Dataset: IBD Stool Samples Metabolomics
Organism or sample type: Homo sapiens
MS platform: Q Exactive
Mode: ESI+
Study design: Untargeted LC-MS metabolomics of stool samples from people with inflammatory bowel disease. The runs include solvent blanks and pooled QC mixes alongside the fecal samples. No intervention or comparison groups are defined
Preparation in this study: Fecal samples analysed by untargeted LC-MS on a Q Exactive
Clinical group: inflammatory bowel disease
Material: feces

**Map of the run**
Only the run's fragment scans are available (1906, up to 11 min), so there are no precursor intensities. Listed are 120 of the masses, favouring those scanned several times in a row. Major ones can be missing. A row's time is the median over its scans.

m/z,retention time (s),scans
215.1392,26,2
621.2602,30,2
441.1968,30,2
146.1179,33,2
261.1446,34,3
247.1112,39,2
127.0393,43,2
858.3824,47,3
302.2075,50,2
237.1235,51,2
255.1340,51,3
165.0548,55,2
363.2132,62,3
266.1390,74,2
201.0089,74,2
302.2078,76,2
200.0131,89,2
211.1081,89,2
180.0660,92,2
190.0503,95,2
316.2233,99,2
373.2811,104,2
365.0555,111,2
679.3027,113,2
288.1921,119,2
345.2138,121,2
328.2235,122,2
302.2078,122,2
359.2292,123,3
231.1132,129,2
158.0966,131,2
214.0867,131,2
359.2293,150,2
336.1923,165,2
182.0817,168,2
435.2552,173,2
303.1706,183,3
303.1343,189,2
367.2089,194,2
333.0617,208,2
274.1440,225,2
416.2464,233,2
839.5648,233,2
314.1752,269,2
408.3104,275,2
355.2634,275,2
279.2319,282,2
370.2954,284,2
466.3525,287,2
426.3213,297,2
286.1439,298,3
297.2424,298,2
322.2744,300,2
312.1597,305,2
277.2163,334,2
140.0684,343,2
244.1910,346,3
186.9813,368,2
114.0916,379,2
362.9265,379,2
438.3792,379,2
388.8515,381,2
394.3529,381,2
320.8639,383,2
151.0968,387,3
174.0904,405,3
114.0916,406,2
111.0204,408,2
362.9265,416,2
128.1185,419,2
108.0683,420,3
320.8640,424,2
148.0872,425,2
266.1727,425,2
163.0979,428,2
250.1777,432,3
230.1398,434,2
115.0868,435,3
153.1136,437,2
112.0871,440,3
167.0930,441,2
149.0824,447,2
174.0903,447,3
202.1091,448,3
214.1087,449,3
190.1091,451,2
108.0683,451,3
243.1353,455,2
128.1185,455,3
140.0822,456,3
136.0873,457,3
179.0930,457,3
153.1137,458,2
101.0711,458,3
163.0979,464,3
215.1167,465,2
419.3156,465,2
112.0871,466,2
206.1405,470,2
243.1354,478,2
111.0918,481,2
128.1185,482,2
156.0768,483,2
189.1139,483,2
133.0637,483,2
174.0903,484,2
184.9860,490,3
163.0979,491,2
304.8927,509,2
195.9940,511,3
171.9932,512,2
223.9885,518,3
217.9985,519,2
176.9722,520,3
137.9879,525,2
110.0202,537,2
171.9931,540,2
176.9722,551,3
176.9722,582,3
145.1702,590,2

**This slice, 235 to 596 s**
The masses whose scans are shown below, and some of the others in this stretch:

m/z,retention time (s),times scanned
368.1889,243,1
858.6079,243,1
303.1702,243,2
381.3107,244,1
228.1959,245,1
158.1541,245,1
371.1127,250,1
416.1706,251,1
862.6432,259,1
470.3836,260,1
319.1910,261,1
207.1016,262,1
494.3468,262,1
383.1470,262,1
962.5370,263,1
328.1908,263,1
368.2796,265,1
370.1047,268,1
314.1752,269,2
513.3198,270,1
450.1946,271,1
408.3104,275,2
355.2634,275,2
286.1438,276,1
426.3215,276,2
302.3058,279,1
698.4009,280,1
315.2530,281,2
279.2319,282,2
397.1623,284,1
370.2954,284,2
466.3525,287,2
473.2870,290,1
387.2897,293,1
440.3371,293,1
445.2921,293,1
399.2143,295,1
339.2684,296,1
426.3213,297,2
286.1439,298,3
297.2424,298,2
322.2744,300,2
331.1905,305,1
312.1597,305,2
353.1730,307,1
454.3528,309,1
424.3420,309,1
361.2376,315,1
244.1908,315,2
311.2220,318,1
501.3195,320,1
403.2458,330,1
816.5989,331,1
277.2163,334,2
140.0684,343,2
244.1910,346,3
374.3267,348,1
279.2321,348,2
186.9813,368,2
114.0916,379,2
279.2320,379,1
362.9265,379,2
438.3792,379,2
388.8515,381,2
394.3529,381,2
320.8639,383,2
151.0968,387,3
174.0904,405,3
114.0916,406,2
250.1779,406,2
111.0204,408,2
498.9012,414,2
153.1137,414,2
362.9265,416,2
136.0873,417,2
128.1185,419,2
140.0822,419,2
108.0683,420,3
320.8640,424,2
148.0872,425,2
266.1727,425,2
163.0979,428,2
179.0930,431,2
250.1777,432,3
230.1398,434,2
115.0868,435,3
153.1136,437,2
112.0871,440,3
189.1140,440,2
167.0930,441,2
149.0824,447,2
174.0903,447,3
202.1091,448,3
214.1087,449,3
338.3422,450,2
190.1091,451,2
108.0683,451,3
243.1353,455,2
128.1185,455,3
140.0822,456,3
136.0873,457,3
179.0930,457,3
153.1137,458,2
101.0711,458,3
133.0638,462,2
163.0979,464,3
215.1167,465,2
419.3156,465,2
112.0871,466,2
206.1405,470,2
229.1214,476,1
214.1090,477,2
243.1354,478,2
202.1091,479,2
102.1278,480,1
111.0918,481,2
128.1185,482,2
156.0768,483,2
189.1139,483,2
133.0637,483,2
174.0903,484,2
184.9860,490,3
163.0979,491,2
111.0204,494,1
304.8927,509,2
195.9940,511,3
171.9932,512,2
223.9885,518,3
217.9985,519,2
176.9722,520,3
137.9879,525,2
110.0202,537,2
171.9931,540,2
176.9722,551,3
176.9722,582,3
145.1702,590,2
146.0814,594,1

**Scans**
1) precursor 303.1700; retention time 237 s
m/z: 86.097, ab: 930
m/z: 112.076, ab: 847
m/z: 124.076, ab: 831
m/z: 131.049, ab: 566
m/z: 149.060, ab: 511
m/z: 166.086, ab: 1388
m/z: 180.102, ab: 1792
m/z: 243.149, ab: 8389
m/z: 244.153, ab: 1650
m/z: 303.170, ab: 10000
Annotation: Ion formula C17H23N2O3+; adduct and structure open. Estimated probability 0.99. Likely class: Tetrapyrroles and derivatives. May be an in-source fragment.
Assigned peaks:
86.097 C5H12N+
112.076 C6H10NO+
124.076 C7H10NO+
131.049 C9H7O+
149.060 C9H9O2+
166.086 C9H12NO2+
180.102 C10H14NO2+
243.149 C15H19N2O+
303.170 precursor

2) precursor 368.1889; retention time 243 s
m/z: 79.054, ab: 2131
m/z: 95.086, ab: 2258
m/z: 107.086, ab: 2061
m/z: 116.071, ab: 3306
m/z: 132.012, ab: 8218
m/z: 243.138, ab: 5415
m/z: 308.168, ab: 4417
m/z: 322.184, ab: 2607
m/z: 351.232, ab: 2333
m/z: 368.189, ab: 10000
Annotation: Ion C19H30NO4S+, likely [M+H]+ of C19H29NO4S; structure open. Estimated probability 0.87.
Assigned peaks:
79.054 C6H7+
95.086 C7H11+
107.086 C8H11+
116.071 C5H10NO2+
132.012 C4H6NO2S+
243.138 C16H19O2+
308.168 C17H26NO2S+
322.184 C18H28NO2S+
368.189 precursor

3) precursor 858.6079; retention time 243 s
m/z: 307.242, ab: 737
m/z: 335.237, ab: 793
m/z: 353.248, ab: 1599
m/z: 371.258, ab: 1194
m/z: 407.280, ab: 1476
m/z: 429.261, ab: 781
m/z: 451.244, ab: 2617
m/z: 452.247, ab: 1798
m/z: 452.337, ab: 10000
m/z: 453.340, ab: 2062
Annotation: Best ion formula, uncertain: C50H84NO10+. This ion alone may not settle the call. Estimated probability 0.60.
Assigned peaks:
307.242 C23H31+
335.237 C24H31O+
353.248 C24H33O2+
371.258 C24H35O3+
407.280 C24H39O5+
452.337 C26H46NO5+

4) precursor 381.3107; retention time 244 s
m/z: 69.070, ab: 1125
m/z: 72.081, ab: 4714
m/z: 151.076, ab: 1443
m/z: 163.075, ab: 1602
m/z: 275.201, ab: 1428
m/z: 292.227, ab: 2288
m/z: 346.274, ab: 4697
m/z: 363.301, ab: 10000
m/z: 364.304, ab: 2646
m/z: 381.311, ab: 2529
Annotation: Ion C22H41N2O3+, likely [M+H]+ of C22H40N2O3; structure open. Estimated probability 0.94.
Assigned peaks:
69.070 C5H9+
72.081 C4H10N+
151.076 C9H11O2+
163.075 C10H11O2+
292.227 C18H30NO2+
346.274 C22H36NO2+
363.301 C22H39N2O2+
381.311 precursor

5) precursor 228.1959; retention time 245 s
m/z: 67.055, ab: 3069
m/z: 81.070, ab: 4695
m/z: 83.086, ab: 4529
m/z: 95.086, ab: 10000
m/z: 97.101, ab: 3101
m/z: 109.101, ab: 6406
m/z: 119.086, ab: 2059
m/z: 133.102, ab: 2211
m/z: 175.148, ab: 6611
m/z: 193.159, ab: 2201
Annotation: Ion formula C13H26NO2+; adduct and structure open. Estimated probability 1.00. Likely class: Fatty Acyls.
Assigned peaks:
67.055 C5H7+
81.070 C6H9+
83.086 C6H11+
95.086 C7H11+
97.101 C7H13+
109.101 C8H13+
119.086 C9H11+
133.102 C10H13+
175.148 C13H19+
193.159 C13H21O+

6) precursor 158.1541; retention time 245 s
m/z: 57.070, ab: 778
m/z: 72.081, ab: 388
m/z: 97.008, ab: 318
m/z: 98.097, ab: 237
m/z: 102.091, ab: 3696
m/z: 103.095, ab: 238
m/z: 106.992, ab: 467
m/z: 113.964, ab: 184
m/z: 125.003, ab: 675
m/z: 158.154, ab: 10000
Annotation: Ion formula C9H20NO+; adduct and structure open. Estimated probability 1.00.
Assigned peaks:
57.070 C4H9+
72.081 C4H10N+
98.097 C6H12N+
102.091 C5H12NO+
158.154 precursor

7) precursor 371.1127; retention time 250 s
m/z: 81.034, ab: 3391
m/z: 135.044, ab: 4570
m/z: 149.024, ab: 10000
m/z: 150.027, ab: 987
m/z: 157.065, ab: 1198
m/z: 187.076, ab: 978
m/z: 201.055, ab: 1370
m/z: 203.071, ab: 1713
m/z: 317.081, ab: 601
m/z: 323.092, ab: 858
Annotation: Ion C20H19O7+, likely [M+H]+ of C20H18O7; structure open. Estimated probability 0.92.
Assigned peaks:
81.034 C5H5O+
135.044 C8H7O2+
149.024 C8H5O3+
157.065 C11H9O+
187.076 C12H11O2+
201.055 C12H9O3+
203.071 C12H11O3+
317.081 C20H13O4+
323.092 C19H15O5+
Structure candidates for C20H18O7 [M+H]+, most likely first:
15% Sesaminone, O=C(c1ccc2c(c1)OCO2)C1COC(c2ccc3c(c2)OCO3)C1CO
9% 4-Hydroxysesamin, OC1OC(c2ccc3c(c2)OCO3)C2COC(c3ccc4c(c3)OCO4)C12
7% paulownin, OC12COC(c3ccc4c(c3)OCO4)C1COC2c1ccc2c(c1)OCO2
3% OC1OCC2C(c3ccc4c(c3)OCO4)OC(c3ccc4c(c3)OCO4)C12
3% OC1(c2ccc3c(c2)OCO3)OCC2C(c3ccc4c(c3)OCO4)OCC21 (in silico)
63% none of these

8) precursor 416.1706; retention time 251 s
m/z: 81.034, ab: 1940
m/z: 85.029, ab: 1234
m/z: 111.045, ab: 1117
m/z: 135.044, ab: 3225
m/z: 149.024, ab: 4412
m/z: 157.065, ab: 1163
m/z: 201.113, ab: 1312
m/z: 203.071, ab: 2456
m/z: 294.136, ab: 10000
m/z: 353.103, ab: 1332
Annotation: Best ion formula, uncertain: C22H26NO7+. Estimated probability 0.53.
Assigned peaks:
81.034 C5H5O+
85.029 C4H5O2+
111.045 C6H7O2+
135.044 C8H7O2+
149.024 C8H5O3+
157.065 C11H9O+
201.113 C10H17O4+
203.071 C12H11O3+
353.103 C20H17O6+

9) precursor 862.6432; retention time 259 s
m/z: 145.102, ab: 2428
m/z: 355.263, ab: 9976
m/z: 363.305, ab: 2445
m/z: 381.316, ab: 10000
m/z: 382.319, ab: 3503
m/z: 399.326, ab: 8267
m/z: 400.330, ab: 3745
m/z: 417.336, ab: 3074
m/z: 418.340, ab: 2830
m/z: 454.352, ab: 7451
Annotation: Fragments with one fitting formula: 145.102 C11H13+. Formula: undetermined. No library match.

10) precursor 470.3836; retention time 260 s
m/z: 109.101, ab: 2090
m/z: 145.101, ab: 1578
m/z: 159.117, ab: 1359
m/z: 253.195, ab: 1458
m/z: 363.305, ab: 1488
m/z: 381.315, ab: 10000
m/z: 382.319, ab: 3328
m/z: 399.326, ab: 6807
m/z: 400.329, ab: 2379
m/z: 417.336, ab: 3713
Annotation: Ion C27H52NO5+, likely [M+NH4]+ of C27H48O5; structure open. Estimated probability 0.99. Likely class: Steroids and steroid derivatives.
Assigned peaks:
109.101 C8H13+
145.101 C11H13+
159.117 C12H15+
253.195 C19H25+
381.315 C27H41O+
399.326 C27H43O2+
417.336 C27H45O3+
Structure candidates for C27H48O5 [M+NH4]+, most likely first:
14% 5beta-Bufol, CC(CCCC(C)(O)CO)C1CCC2C3C(O)CC4CC(O)CCC4(C)C3CC(O)C12C
8% 5b-Cholestane-3a,7a,12a,24,25-pentol, CC(CCC(O)C(C)(C)O)C1CCC2C3C(O)CC4CC(O)CCC4(C)C3CC(O)C12C
5% 5b-Cholestane-3a,7a,12a,23R,25-pentol, CC(CC(O)CC(C)(C)O)C1CCC2C3C(O)CC4CC(O)CCC4(C)C3CC(O)C12C
4% 5beta-cholestane-3alpha,7alpha,12alpha,24,26-pentol, CC(CO)C(O)CCC(C)C1CCC2C3C(O)CC4CC(O)CCC4(C)C3CC(O)C12C
69% none of these

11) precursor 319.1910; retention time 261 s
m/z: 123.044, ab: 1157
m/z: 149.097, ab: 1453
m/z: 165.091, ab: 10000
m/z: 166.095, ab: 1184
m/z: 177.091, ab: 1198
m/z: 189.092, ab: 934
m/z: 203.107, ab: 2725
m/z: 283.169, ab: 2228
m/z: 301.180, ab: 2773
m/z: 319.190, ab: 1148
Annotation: Ion formula C19H27O4+; adduct and structure open. Estimated probability 1.00.
Assigned peaks:
123.044 C7H7O2+
149.097 C10H13O+
165.091 C10H13O2+
177.091 C11H13O2+
189.092 C12H13O2+
203.107 C13H15O2+
283.169 C19H23O2+
301.180 C19H25O3+
319.190 precursor

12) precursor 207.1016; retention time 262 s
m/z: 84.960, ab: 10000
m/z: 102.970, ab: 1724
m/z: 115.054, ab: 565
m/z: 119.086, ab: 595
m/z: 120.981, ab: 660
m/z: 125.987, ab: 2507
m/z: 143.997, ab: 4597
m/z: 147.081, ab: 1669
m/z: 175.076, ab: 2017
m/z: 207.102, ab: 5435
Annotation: Best ion formula, uncertain: C12H15O3+. This spectrum alone may not be enough to confirm it. Some main peaks are unassigned, so the spectrum may be mixed.

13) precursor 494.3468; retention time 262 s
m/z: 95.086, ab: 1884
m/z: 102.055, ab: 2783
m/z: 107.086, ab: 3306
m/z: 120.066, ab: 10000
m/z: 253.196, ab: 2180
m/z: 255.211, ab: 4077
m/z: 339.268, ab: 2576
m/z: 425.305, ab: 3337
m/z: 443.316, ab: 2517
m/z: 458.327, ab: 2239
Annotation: Tentatively Thr-UDCA, CC(O)C(NC(=O)CCC(C)C1CCC2C3C(O)CC4CC(O)CCC4(C)C3CCC12C)C(=O)O or a related isomer (C28H47NO6, [M+H]+). Estimated probability 0.58.
Assigned peaks:
95.086 C7H11+
102.055 C4H8NO2+
107.086 C8H11+
120.066 C4H10NO3+
253.196 C19H25+
255.211 C19H27+
458.327 C28H44NO4+

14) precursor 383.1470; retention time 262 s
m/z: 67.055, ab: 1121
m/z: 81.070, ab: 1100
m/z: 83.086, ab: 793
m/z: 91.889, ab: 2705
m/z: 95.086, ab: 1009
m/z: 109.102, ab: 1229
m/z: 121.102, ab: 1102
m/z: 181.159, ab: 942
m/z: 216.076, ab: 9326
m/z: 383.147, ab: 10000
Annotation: Best ion formula, uncertain: C20H24NaO6+. Estimated probability 0.84.
Assigned peaks:
67.055 C5H7+
81.070 C6H9+
83.086 C6H11+
95.086 C7H11+
109.102 C8H13+
121.102 C9H13+
181.159 C12H21O+
216.076 C11H13NaO3+•
383.147 precursor
Structure candidates for C20H24O6 [M+Na]+, most likely first:
11% Triptolide, CC(C)C12OC1C1OC13C1(C)CCC4=C(COC4=O)C1CC1OC13C2O
89% none of these

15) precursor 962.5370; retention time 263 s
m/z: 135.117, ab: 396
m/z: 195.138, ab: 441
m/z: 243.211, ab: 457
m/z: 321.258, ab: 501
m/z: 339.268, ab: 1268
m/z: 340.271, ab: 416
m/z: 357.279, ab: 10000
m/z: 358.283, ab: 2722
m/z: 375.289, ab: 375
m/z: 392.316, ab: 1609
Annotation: Tentatively CC(CCC(=O)O)C1CCC2C3CCC4CC(OS(=O)(=O)O)CCC4(C)C3CC(O)C12C or a related isomer (C24H40O7S, [2M+NH4]+). This ion alone may not settle the call. Estimated probability 0.57.
Assigned peaks:
195.138 C12H19O2+
243.211 C18H27+
321.258 C24H33+
339.268 C24H35O+
357.279 C24H37O2+
392.316 C24H42NO3+

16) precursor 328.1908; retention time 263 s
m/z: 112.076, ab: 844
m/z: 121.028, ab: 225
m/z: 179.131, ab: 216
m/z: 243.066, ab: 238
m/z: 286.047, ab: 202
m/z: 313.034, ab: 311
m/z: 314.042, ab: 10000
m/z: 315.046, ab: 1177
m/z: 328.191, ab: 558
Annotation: Ion formula C20H26NO3+; adduct and structure open. A better scan would help confirm this. Some main peaks are unassigned, so the spectrum may be mixed.

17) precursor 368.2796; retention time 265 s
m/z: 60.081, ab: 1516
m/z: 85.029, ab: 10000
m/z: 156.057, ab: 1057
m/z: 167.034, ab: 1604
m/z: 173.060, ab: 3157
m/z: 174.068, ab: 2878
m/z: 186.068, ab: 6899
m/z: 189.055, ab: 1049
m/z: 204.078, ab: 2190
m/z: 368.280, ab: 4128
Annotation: Best ion formula, uncertain: C21H38NO4+. Estimated probability 0.79.
Assigned peaks:
60.081 C3H10N+
85.029 C4H5O2+
156.057 C11H8O+•
167.034 C8H7O4+
173.060 C11H9O2+
174.068 C11H10O2+•
368.280 precursor

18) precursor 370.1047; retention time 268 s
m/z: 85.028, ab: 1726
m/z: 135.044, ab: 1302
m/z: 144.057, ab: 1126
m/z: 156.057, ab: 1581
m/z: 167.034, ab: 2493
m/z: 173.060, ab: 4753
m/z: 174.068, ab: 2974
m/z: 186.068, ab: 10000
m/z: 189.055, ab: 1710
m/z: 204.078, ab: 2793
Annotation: Fragments with one fitting formula: 85.028 C4H5O2+. Formula: undetermined. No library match.

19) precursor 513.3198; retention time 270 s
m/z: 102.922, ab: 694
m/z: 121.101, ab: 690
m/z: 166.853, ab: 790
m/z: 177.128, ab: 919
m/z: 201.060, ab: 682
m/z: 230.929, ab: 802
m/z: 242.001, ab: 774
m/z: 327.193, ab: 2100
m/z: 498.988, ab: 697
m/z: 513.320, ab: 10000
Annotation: Best ion formula, uncertain: C29H46NaO6+. This ion alone may not settle the call.

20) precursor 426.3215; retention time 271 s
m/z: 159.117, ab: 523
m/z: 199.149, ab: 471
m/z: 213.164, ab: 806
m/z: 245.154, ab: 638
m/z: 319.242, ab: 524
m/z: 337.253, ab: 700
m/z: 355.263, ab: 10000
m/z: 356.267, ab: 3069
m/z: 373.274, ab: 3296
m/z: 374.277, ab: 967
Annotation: Level 2: cholic acid | C24H40O5 | [M+NH4]+ | CC(CCC(=O)O)C1CCC2C3C(O)CC4CC(O)CCC4(C)C3CC(O)C12C Regioisomers cannot be ruled out by MS2.
Assigned peaks:
159.117 C12H15+
199.149 C15H19+
213.164 C16H21+
337.253 C24H33O+
355.263 C24H35O2+
373.274 C24H37O3+

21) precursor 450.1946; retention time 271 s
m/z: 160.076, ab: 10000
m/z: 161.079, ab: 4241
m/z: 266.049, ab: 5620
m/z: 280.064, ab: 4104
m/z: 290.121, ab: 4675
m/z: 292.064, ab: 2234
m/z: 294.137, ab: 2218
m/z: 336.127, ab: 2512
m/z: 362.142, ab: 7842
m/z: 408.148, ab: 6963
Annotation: Best ion formula, uncertain: C23H32NO6S+. A better scan would help confirm this. Estimated probability 0.73.
Assigned peaks:
160.076 C10H10NO+
266.049 C12H12NO4S+
280.064 C13H14NO4S+
290.121 C16H20NO2S+
292.064 C14H14NO4S+
294.137 C12H24NO5S+
336.127 C17H22NO4S+
362.142 C19H24NO4S+
408.148 C20H26NO6S+

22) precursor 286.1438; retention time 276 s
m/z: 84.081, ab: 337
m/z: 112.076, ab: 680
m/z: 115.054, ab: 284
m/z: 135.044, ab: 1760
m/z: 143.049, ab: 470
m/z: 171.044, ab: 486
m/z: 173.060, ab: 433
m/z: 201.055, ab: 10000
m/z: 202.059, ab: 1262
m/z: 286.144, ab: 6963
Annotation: C17H19NO3, seen as [M+H]+. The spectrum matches Piperine, O=C(C=CC=Cc1ccc2c(c1)OCO2)N1CCCCC1 (MSI level 2).
Assigned peaks:
84.081 C5H10N+ tetrahydropyridinium (piperidine type)
112.076 C6H10NO+ (*C(=O)N1CCCCC1)
115.054 C9H7+
135.044 C8H7O2+
143.049 C10H7O+
171.044 C11H7O2+
173.060 C11H9O2+ (*C=CC=Cc1ccc2c(c1)OCO2)
201.055 C12H9O3+ (*C(=O)C=CC=Cc1ccc2c(c1)OCO2)
286.144 precursor

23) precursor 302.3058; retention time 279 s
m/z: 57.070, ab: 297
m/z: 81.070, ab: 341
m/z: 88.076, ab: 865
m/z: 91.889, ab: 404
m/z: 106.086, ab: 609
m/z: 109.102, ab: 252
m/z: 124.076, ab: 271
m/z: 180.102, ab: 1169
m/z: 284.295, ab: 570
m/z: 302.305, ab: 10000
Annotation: Ion formula C18H40NO2+; adduct and structure open. Estimated probability 1.00.
Assigned peaks:
57.070 C4H9+
81.070 C6H9+
109.102 C8H13+
284.295 C18H38NO+
302.305 precursor

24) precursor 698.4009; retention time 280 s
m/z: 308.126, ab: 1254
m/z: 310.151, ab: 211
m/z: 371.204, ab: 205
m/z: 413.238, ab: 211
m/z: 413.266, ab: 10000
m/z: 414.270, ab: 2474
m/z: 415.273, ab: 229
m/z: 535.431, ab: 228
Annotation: Candidate ion formulas, none certain: C38H56N3O9+, score 0.10. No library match.

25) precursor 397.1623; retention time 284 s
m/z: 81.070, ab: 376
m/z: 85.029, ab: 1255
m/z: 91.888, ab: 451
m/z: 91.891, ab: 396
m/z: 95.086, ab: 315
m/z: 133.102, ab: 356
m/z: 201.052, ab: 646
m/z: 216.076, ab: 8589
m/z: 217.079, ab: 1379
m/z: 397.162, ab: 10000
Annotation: Likely C=CCc1cc(OC)c(OC(C)C(O)c2ccc(O)c(OC)c2)c(OC)c1 (C21H26O6, [M+Na]+). Estimated probability 0.74.
Assigned peaks:
81.070 C6H9+
85.029 C4H5O2+
133.102 C10H13+
201.052 C10H10NaO3+
216.076 C11H13NaO3+•
397.162 precursor
Structure candidates for C21H26O6 [M+Na]+, most likely first:
74% C=CCc1cc(OC)c(OC(C)C(O)c2ccc(O)c(OC)c2)c(OC)c1
26% none of these

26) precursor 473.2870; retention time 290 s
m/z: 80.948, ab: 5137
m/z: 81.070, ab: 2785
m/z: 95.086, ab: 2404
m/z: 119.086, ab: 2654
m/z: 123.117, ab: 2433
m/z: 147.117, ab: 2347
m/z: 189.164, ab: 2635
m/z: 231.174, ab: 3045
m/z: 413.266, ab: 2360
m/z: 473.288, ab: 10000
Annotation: Best ion formula, uncertain: C26H42NaO6+. A better scan would help confirm this. Estimated probability 0.81.
Assigned peaks:
81.070 C6H9+
95.086 C7H11+
119.086 C9H11+
123.117 C9H15+
147.117 C11H15+
189.164 C14H21+
231.174 C16H23O+
413.266 C24H38NaO4+
473.288 precursor

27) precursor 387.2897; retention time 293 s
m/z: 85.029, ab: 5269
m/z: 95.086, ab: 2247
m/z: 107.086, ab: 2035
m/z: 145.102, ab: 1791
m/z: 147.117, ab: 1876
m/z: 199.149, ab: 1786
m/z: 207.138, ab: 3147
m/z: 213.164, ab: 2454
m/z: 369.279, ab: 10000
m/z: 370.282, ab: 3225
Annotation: Likely Cholic Acid, Methyl Ester, COC(=O)CCC(C)C1CCC2C3C(O)CC4CC(O)CCC4(C)C3CC(O)C12C or a close isomer (C25H42O5, [M+H-2H2O]+). Estimated probability 0.76.
Assigned peaks:
85.029 C4H5O2+
95.086 C7H11+
107.086 C8H11+
145.102 C11H13+
147.117 C11H15+
199.149 C15H19+
207.138 C13H19O2+
213.164 C16H21+
369.279 C25H37O2+
Structure candidates for C25H42O5 [M+H-2H2O]+, most likely first:
30% Cholic Acid, Methyl Ester, COC(=O)CCC(C)C1CCC2C3C(O)CC4CC(O)CCC4(C)C3CC(O)C12C
70% none of these

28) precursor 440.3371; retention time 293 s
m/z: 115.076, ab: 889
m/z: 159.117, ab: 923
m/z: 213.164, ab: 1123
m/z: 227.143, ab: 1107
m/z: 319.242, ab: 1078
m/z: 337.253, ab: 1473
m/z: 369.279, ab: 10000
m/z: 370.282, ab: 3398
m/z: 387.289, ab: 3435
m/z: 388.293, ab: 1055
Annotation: Comes out with scan 27, and the two masses fit one molecule, C25H42O5, as [M+H-2H2O]+ there and [M+NH4]+ here. Cholic Acid, Methyl Ester, COC(=O)CCC(C)C1CCC2C3C(O)CC4CC(O)CCC4(C)C3CC(O)C12C or a close isomer (C25H42O5, [M+NH4]+). Estimated probability 0.92.
Assigned peaks:
115.076 C6H11O2+
159.117 C12H15+
213.164 C16H21+
227.143 C16H19O+
337.253 C24H33O+
369.279 C25H37O2+
387.289 C25H39O3+
Structure candidates for C25H42O5 [M+NH4]+, most likely first:
28% Cholic Acid, Methyl Ester, COC(=O)CCC(C)C1CCC2C3C(O)CC4CC(O)CCC4(C)C3CC(O)C12C
6% CC(CC(C)C1CCC2C3C(O)CC4CC(O)CCC4(C)C3CC(O)C12C)C(=O)O
3% COC(=O)CCC(C)C1CC(O)C2C3C(O)CC4CC(O)CCC4(C)C3CCC12C
63% none of these

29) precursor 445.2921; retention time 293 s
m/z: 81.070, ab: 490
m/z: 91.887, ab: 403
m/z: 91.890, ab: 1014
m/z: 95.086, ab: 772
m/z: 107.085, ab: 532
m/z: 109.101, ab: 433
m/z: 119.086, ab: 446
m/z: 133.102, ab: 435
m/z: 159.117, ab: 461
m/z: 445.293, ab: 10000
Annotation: Fragments with one fitting formula: 159.117 C12H15+, 133.102 C10H13+, 119.086 C9H11+, 109.101 C8H13+, 107.085 C8H11+, 95.086 C7H11+, 81.070 C6H9+. Formula: undetermined. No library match.

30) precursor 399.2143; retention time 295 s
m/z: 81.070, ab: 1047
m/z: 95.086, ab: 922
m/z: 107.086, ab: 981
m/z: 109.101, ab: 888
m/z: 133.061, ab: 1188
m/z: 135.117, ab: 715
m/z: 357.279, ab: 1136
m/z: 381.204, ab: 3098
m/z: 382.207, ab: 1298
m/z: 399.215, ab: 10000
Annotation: Best ion formula, uncertain: C22H32NaO5+. Estimated probability 0.81.
Assigned peaks:
81.070 C6H9+
95.086 C7H11+
107.086 C8H11+
109.101 C8H13+
135.117 C10H15+
381.204 C22H30NaO4+
399.215 precursor

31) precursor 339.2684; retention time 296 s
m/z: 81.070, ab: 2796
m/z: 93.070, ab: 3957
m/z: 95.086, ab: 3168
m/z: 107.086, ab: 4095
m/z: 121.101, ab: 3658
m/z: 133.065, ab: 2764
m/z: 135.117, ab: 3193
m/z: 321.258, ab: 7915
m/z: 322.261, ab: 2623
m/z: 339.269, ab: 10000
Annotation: Best ion formula, uncertain: C24H35O+. Estimated probability 0.71.
Assigned peaks:
81.070 C6H9+
93.070 C7H9+
95.086 C7H11+
107.086 C8H11+
121.101 C9H13+
133.065 C9H9O+
135.117 C10H15+
321.258 C24H33+
339.269 precursor

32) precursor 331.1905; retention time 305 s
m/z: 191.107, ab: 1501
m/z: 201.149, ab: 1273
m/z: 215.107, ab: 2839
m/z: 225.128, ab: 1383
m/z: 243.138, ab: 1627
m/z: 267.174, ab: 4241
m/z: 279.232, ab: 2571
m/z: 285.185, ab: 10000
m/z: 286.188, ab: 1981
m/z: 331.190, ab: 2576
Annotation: [M+H]+ of C20H26O4. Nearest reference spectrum carnosol, CC(C)c1cc2c(c(O)c1O)C13CCCC(C)(C)C1CC2OC3=O; the fit is partial, so an isomer is as likely.
Assigned peaks:
191.107 C12H15O2+
215.107 C14H15O2+
225.128 C16H17O+
243.138 C16H19O2+
267.174 C19H23O+
285.185 C19H25O2+
331.190 precursor

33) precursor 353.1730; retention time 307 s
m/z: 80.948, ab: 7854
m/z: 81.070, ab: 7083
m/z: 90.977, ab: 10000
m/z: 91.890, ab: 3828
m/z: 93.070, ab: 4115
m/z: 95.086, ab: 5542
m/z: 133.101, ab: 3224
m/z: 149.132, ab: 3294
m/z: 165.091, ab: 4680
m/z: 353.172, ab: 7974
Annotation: Elutes with scan 32, and the two masses fit one molecule, C20H26O4, as [M+H]+ there and [M+Na]+ here. That would make the ion C20H26NaO4+.
Assigned peaks:
81.070 C6H9+
93.070 C7H9+
95.086 C7H11+
133.101 C10H13+
149.132 C11H17+
165.091 C10H13O2+
353.172 precursor
Structure candidates for C20H26O4 [M+Na]+, most likely first:
10% CC(C)C1=CC2=C(C(=O)C1=O)C1(OC=O)CCCC(C)(C)C1CC2
5% CC12CCC3C(CC(=O)C4=CC(OC=O)CCC43C)C1CCC2=O
4% CC12CC(OC=O)C3C(CCC4=CC(=O)CCC43C)C1CCC2=O
81% none of these

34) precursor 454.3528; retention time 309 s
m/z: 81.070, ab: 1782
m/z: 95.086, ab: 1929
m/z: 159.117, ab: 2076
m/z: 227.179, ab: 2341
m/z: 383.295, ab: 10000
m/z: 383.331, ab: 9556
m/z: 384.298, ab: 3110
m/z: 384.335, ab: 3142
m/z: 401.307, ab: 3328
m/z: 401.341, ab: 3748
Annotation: Likely CCOC(=O)CCC(C)C1CCC2C3C(O)CC4CC(O)CCC4(C)C3CC(O)C12C or a close isomer (C26H44O5, [M+NH4]+). A better scan would help confirm this. Estimated probability 0.77.
Assigned peaks:
81.070 C6H9+
95.086 C7H11+
159.117 C12H15+
227.179 C17H23+
383.295 C26H39O2+
401.307 C26H41O3+
Structure candidates for C26H44O5 [M+NH4]+, most likely first:
39% CCOC(=O)CCC(C)C1CCC2C3C(O)CC4CC(O)CCC4(C)C3CC(O)C12C
4% CCOC(=O)CCC(C)C1CCC2C3C(O)C(O)C4CC(O)CCC4(C)C3CCC12C
3% CCC1C(O)C2C(CCC3(C)C2CC(O)C3C(C)CCC(=O)O)C2(C)CCC(O)CC12
3% CCC1(O)CC2CC(O)CCC2(C)C2CC(O)C3(C)C(C(C)CCC(=O)O)CCC3C21
51% none of these

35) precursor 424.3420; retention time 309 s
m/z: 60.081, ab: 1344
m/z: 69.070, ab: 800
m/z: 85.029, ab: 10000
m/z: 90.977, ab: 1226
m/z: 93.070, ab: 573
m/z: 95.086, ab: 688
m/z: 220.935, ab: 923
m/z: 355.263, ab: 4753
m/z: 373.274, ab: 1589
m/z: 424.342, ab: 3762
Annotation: Best ion formula, uncertain: C25H46NO4+. Estimated probability 0.81.
Assigned peaks:
60.081 C3H10N+
69.070 C5H9+
85.029 C4H5O2+
93.070 C7H9+
95.086 C7H11+
424.342 precursor

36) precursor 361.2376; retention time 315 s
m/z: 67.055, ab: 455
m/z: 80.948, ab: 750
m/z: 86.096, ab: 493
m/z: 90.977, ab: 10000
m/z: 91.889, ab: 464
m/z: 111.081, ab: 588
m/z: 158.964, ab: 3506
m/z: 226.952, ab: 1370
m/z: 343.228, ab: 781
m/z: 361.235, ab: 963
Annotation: Best ion formula, uncertain: C22H33O4+. This ion alone may not settle the call. Some main peaks are unassigned, so the spectrum may be mixed.

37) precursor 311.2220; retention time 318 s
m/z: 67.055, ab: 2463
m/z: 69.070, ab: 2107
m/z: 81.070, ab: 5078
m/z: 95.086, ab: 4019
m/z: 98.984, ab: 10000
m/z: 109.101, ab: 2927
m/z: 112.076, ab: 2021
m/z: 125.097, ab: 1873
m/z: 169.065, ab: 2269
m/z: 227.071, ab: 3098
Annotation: Best ion formula, uncertain: C18H31O4+. Estimated probability 0.87.
Assigned peaks:
67.055 C5H7+
69.070 C5H9+
81.070 C6H9+
95.086 C7H11+
109.101 C8H13+
125.097 C8H13O+

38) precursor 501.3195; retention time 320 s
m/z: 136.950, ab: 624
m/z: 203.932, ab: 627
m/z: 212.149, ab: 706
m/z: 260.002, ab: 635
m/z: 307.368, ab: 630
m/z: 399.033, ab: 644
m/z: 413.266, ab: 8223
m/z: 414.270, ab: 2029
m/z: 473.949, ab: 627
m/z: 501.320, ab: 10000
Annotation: Best ion formula, uncertain: C28H46NaO6+. Estimated probability 0.67.
Assigned peaks:
413.266 C24H38NaO4+
501.320 precursor

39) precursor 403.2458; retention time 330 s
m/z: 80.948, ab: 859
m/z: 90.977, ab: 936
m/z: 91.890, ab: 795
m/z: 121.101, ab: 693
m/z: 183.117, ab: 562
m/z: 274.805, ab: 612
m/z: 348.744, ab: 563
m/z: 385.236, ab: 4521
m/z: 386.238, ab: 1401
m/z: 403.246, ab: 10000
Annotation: Tentatively Limaprost, CCCCC(C)CC(O)C=CC1C(O)CC(=O)C1CCCCC=CC(=O)O or a related isomer (C22H36O5, [M+Na]+).

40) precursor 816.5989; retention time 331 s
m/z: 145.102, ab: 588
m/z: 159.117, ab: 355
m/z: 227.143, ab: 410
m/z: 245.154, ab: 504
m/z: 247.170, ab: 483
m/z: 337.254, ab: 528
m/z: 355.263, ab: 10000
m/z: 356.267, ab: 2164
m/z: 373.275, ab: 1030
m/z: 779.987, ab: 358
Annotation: Tentatively CC(CCC(=O)OC1CCC2(C)C(C1)CC(O)C1C2CC(O)C2(C)C(C(C)CCC(=O)O)CCC12)C1CCC2C3C(O)CC4CC(O)CCC4(C)C3CC(O)C12C (C48H78O9, [M+NH4]+). Estimated probability 0.52.
Assigned peaks:
145.102 C11H13+
227.143 C16H19O+
245.154 C16H21O2+
247.170 C16H23O2+
337.254 C24H33O+
355.263 C24H35O2+
373.275 C24H37O3+
Structure candidates for C48H78O9 [M+NH4]+, most likely first:
52% CC(CCC(=O)OC1CCC2(C)C(C1)CC(O)C1C2CC(O)C2(C)C(C(C)CCC(=O)O)CCC12)C1CCC2C3C(O)CC4CC(O)CCC4(C)C3CC(O)C12C
48% none of these

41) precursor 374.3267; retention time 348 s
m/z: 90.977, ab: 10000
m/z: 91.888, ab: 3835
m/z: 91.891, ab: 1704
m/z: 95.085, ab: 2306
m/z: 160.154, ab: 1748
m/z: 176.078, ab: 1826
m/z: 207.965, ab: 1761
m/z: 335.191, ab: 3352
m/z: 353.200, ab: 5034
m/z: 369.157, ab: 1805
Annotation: Best ion formula, uncertain: C21H44NO4+. Some main peaks are unassigned, so the spectrum may be mixed.

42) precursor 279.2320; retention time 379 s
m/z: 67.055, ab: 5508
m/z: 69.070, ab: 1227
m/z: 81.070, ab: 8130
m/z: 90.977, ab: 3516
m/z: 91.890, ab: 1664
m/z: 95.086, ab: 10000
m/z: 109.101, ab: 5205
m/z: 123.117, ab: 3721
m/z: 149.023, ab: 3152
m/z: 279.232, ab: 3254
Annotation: A weak lead: FA 18:2;O, C18H32O3, [M+H-H2O]+. Estimated probability 0.66.
Assigned peaks:
67.055 C5H7+
69.070 C5H9+
81.070 C6H9+
95.086 C7H11+
109.101 C8H13+
123.117 C9H15+
279.232 precursor

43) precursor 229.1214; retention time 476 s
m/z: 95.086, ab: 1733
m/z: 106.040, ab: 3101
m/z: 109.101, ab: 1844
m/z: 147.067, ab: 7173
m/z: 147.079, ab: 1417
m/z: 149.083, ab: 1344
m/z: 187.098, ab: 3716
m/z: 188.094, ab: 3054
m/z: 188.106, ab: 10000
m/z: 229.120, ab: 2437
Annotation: Fragments with one fitting formula: 149.083 C7H9N4+, 147.067 C7H7N4+, 109.101 C8H13+, 106.040 C5H4N3+, 95.086 C7H11+. Formula: undetermined. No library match.

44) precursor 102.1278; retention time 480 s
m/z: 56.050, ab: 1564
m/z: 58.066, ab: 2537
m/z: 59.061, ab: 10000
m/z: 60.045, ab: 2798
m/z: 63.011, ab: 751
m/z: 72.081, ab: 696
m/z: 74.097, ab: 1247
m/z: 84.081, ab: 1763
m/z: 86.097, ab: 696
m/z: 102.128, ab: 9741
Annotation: Ion formula C6H16N+; adduct and structure open.

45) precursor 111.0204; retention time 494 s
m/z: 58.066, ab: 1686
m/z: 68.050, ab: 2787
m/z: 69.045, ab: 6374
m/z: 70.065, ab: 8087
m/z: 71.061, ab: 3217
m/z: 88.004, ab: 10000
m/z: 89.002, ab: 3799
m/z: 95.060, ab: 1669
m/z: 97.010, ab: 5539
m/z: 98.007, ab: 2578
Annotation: Formula: undetermined. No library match.

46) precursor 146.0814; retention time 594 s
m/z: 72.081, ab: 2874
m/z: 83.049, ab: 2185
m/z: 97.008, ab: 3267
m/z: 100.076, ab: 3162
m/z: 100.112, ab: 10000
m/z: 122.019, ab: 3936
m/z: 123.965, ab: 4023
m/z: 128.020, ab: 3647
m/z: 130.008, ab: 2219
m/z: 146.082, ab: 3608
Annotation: Ion C6H12NO3+, likely [M+H]+ of C6H11NO3; structure open. Some main peaks are unassigned, so the spectrum may be mixed.

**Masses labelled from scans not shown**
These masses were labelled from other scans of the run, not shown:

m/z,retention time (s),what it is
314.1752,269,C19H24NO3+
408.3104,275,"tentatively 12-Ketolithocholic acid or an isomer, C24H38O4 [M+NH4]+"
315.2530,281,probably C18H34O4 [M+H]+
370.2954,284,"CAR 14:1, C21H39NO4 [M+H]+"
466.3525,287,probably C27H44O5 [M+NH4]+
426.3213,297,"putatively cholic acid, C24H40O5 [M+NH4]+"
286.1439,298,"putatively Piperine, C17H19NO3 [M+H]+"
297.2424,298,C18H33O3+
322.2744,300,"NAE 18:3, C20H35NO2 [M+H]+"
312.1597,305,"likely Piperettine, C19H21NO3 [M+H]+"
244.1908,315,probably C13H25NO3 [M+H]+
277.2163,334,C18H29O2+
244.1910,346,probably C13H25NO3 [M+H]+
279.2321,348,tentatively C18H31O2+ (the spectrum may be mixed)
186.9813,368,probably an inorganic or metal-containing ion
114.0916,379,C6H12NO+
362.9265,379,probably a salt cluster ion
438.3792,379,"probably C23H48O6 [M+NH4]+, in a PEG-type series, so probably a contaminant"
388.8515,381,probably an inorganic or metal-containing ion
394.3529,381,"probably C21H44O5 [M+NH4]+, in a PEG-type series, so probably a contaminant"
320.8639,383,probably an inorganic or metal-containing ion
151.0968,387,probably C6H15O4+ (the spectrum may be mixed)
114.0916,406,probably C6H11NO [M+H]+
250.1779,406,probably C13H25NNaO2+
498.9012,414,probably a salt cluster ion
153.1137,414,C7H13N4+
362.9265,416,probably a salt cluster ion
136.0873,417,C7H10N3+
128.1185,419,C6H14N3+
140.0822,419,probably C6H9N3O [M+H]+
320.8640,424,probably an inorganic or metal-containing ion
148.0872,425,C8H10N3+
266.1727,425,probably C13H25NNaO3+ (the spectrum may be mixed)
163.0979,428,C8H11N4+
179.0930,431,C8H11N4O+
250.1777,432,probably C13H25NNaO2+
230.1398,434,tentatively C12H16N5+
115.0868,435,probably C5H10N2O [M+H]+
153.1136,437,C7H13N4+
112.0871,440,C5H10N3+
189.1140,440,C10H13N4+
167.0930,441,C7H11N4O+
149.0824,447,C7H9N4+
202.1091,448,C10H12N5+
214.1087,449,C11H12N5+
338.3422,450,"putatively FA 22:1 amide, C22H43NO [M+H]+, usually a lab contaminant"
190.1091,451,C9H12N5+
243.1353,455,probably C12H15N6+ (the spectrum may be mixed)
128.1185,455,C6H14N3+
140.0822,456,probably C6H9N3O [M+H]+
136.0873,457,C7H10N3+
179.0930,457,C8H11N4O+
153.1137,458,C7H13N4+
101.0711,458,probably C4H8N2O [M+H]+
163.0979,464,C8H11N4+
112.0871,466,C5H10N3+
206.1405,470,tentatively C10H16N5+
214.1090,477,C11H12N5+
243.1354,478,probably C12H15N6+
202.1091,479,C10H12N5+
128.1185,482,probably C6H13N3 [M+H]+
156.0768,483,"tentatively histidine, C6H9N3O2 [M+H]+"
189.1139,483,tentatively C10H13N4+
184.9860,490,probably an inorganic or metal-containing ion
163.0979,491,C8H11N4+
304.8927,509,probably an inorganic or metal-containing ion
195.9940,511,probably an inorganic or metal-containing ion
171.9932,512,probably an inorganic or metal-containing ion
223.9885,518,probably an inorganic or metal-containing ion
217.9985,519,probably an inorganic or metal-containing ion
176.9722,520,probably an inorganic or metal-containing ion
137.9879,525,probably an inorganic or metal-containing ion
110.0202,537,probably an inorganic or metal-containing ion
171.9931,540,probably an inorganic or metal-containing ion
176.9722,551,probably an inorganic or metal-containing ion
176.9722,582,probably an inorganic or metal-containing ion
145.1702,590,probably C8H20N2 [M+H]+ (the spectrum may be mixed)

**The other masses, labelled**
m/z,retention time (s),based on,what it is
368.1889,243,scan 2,probably C19H29NO4S [M+H]+
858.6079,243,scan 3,tentatively C50H84NO10+
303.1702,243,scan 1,C17H23N2O3+
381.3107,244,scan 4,probably C22H40N2O3 [M+H]+
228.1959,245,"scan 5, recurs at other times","C13H26NO2+ (perhaps background, or a peak's tail)"
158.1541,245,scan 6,C9H20NO+
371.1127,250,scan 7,probably C20H18O7 [M+H]+
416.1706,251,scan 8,tentatively C22H26NO7+
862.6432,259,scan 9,no label
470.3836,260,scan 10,probably C27H48O5 [M+NH4]+
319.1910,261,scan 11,C19H27O4+
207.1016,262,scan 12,tentatively C12H15O3+ (the spectrum may be mixed)
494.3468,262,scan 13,"tentatively Thr-UDCA or an isomer, C28H47NO6 [M+H]+"
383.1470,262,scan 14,tentatively C20H24NaO6+
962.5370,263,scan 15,"tentatively CC(CCC(=O)O)C1CCC2C3CCC4CC(OS(=O)(=O)O)CCC4(C)C3CC(O)C12C or an isomer, C24H40O7S [2M+NH4]+"
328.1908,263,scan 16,probably C20H26NO3+ (the spectrum may be mixed)
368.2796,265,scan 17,tentatively C21H38NO4+
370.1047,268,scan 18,no label
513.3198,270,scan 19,tentatively C29H46NaO6+
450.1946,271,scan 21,tentatively C23H32NO6S+
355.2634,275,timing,probably [M+H-2H2O]+ of the molecule that gives 408.3104 (tentatively 12-Ketolithocholic acid or an isomer)
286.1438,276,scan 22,"putatively Piperine, C17H19NO3 [M+H]+"
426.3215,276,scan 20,"putatively cholic acid, C24H40O5 [M+NH4]+"
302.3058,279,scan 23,C18H40NO2+
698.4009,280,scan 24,no label
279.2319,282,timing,probably [M+H-2H2O]+ of the molecule that gives 315.2530 (C18H34O4)
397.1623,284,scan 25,"likely C=CCc1cc(OC)c(OC(C)C(O)c2ccc(O)c(OC)c2)c(OC)c1, C21H26O6 [M+Na]+"
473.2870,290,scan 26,tentatively C26H42NaO6+
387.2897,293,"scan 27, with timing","probably [M+H-2H2O]+ of the molecule that gives 440.3371 (Cholic Acid, Methyl Ester or an isomer)"
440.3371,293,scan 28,"Cholic Acid, Methyl Ester or an isomer, C25H42O5 [M+NH4]+"
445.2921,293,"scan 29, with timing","probably [M+Na]+ of the molecule that gives 440.3371 (Cholic Acid, Methyl Ester or an isomer)"
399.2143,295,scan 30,tentatively C22H32NaO5+
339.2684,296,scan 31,tentatively C24H35O+
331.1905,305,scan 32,"tentatively carnosol or an isomer, C20H26O4 [M+H]+"
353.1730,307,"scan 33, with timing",probably [M+Na]+ of the molecule that gives 331.1905 (tentatively carnosol or an isomer)
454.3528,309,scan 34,"likely CCOC(=O)CCC(C)C1CCC2C3C(O)CC4CC(O)CCC4(C)C3CC(O)C12C or an isomer, C26H44O5 [M+NH4]+"
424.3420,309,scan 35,tentatively C25H46NO4+
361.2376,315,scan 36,tentatively C22H33O4+ (the spectrum may be mixed)
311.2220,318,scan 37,tentatively C18H31O4+
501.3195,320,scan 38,tentatively C28H46NaO6+
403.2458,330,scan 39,"tentatively Limaprost or an isomer, C22H36O5 [M+Na]+"
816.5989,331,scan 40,"tentatively CC(CCC(=O)OC1CCC2(C)C(C1)CC(O)C1C2CC(O)C2(C)C(C(C)CCC(=O)O)CCC12)C1CCC2C3C(O)CC4CC(O)CCC4(C)C3CC(O)C12C, C48H78O9 [M+NH4]+"
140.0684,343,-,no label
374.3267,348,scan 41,tentatively C21H44NO4+ (the spectrum may be mixed)
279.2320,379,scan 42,"tentatively FA 18:2;O, C18H32O3 [M+H-H2O]+"
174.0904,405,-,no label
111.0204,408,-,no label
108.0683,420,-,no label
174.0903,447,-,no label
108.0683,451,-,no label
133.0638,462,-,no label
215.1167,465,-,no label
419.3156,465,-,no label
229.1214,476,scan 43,no label
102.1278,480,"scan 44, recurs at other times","probably C6H16N+ (perhaps background, or a peak's tail)"
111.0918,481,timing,probably [M+H-NH3]+ of the molecule that gives 128.1185 (C6H13N3)
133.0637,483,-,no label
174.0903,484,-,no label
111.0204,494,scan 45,no label
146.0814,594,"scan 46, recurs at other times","probably C6H11NO3 [M+H]+ (the spectrum may be mixed) (perhaps background, or a peak's tail)"

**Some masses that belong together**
- At 275 s, 2 masses probably come from one molecule, tentatively 12-Ketolithocholic acid or an isomer (C24H38O4): 408.3104 [M+NH4]+ and 355.2634 [M+H-2H2O]+.
- At 281 s, 2 masses probably come from one molecule, C18H34O4: 315.2530 [M+H]+ and 279.2319 [M+H-2H2O]+.
- At 293 s, 3 masses probably come from one molecule, Cholic Acid, Methyl Ester or an isomer (C25H42O5): 440.3371 [M+NH4]+, 445.2921 [M+Na]+ and 387.2897 [M+H-2H2O]+.
- At 305 s, 2 masses probably come from one molecule, tentatively carnosol or an isomer (C20H26O4): 331.1905 [M+H]+ and 353.1730 [M+Na]+.
- At 482 s, 2 masses probably come from one molecule, C6H13N3: 128.1185 [M+H]+ and 111.0918 [M+H-NH3]+.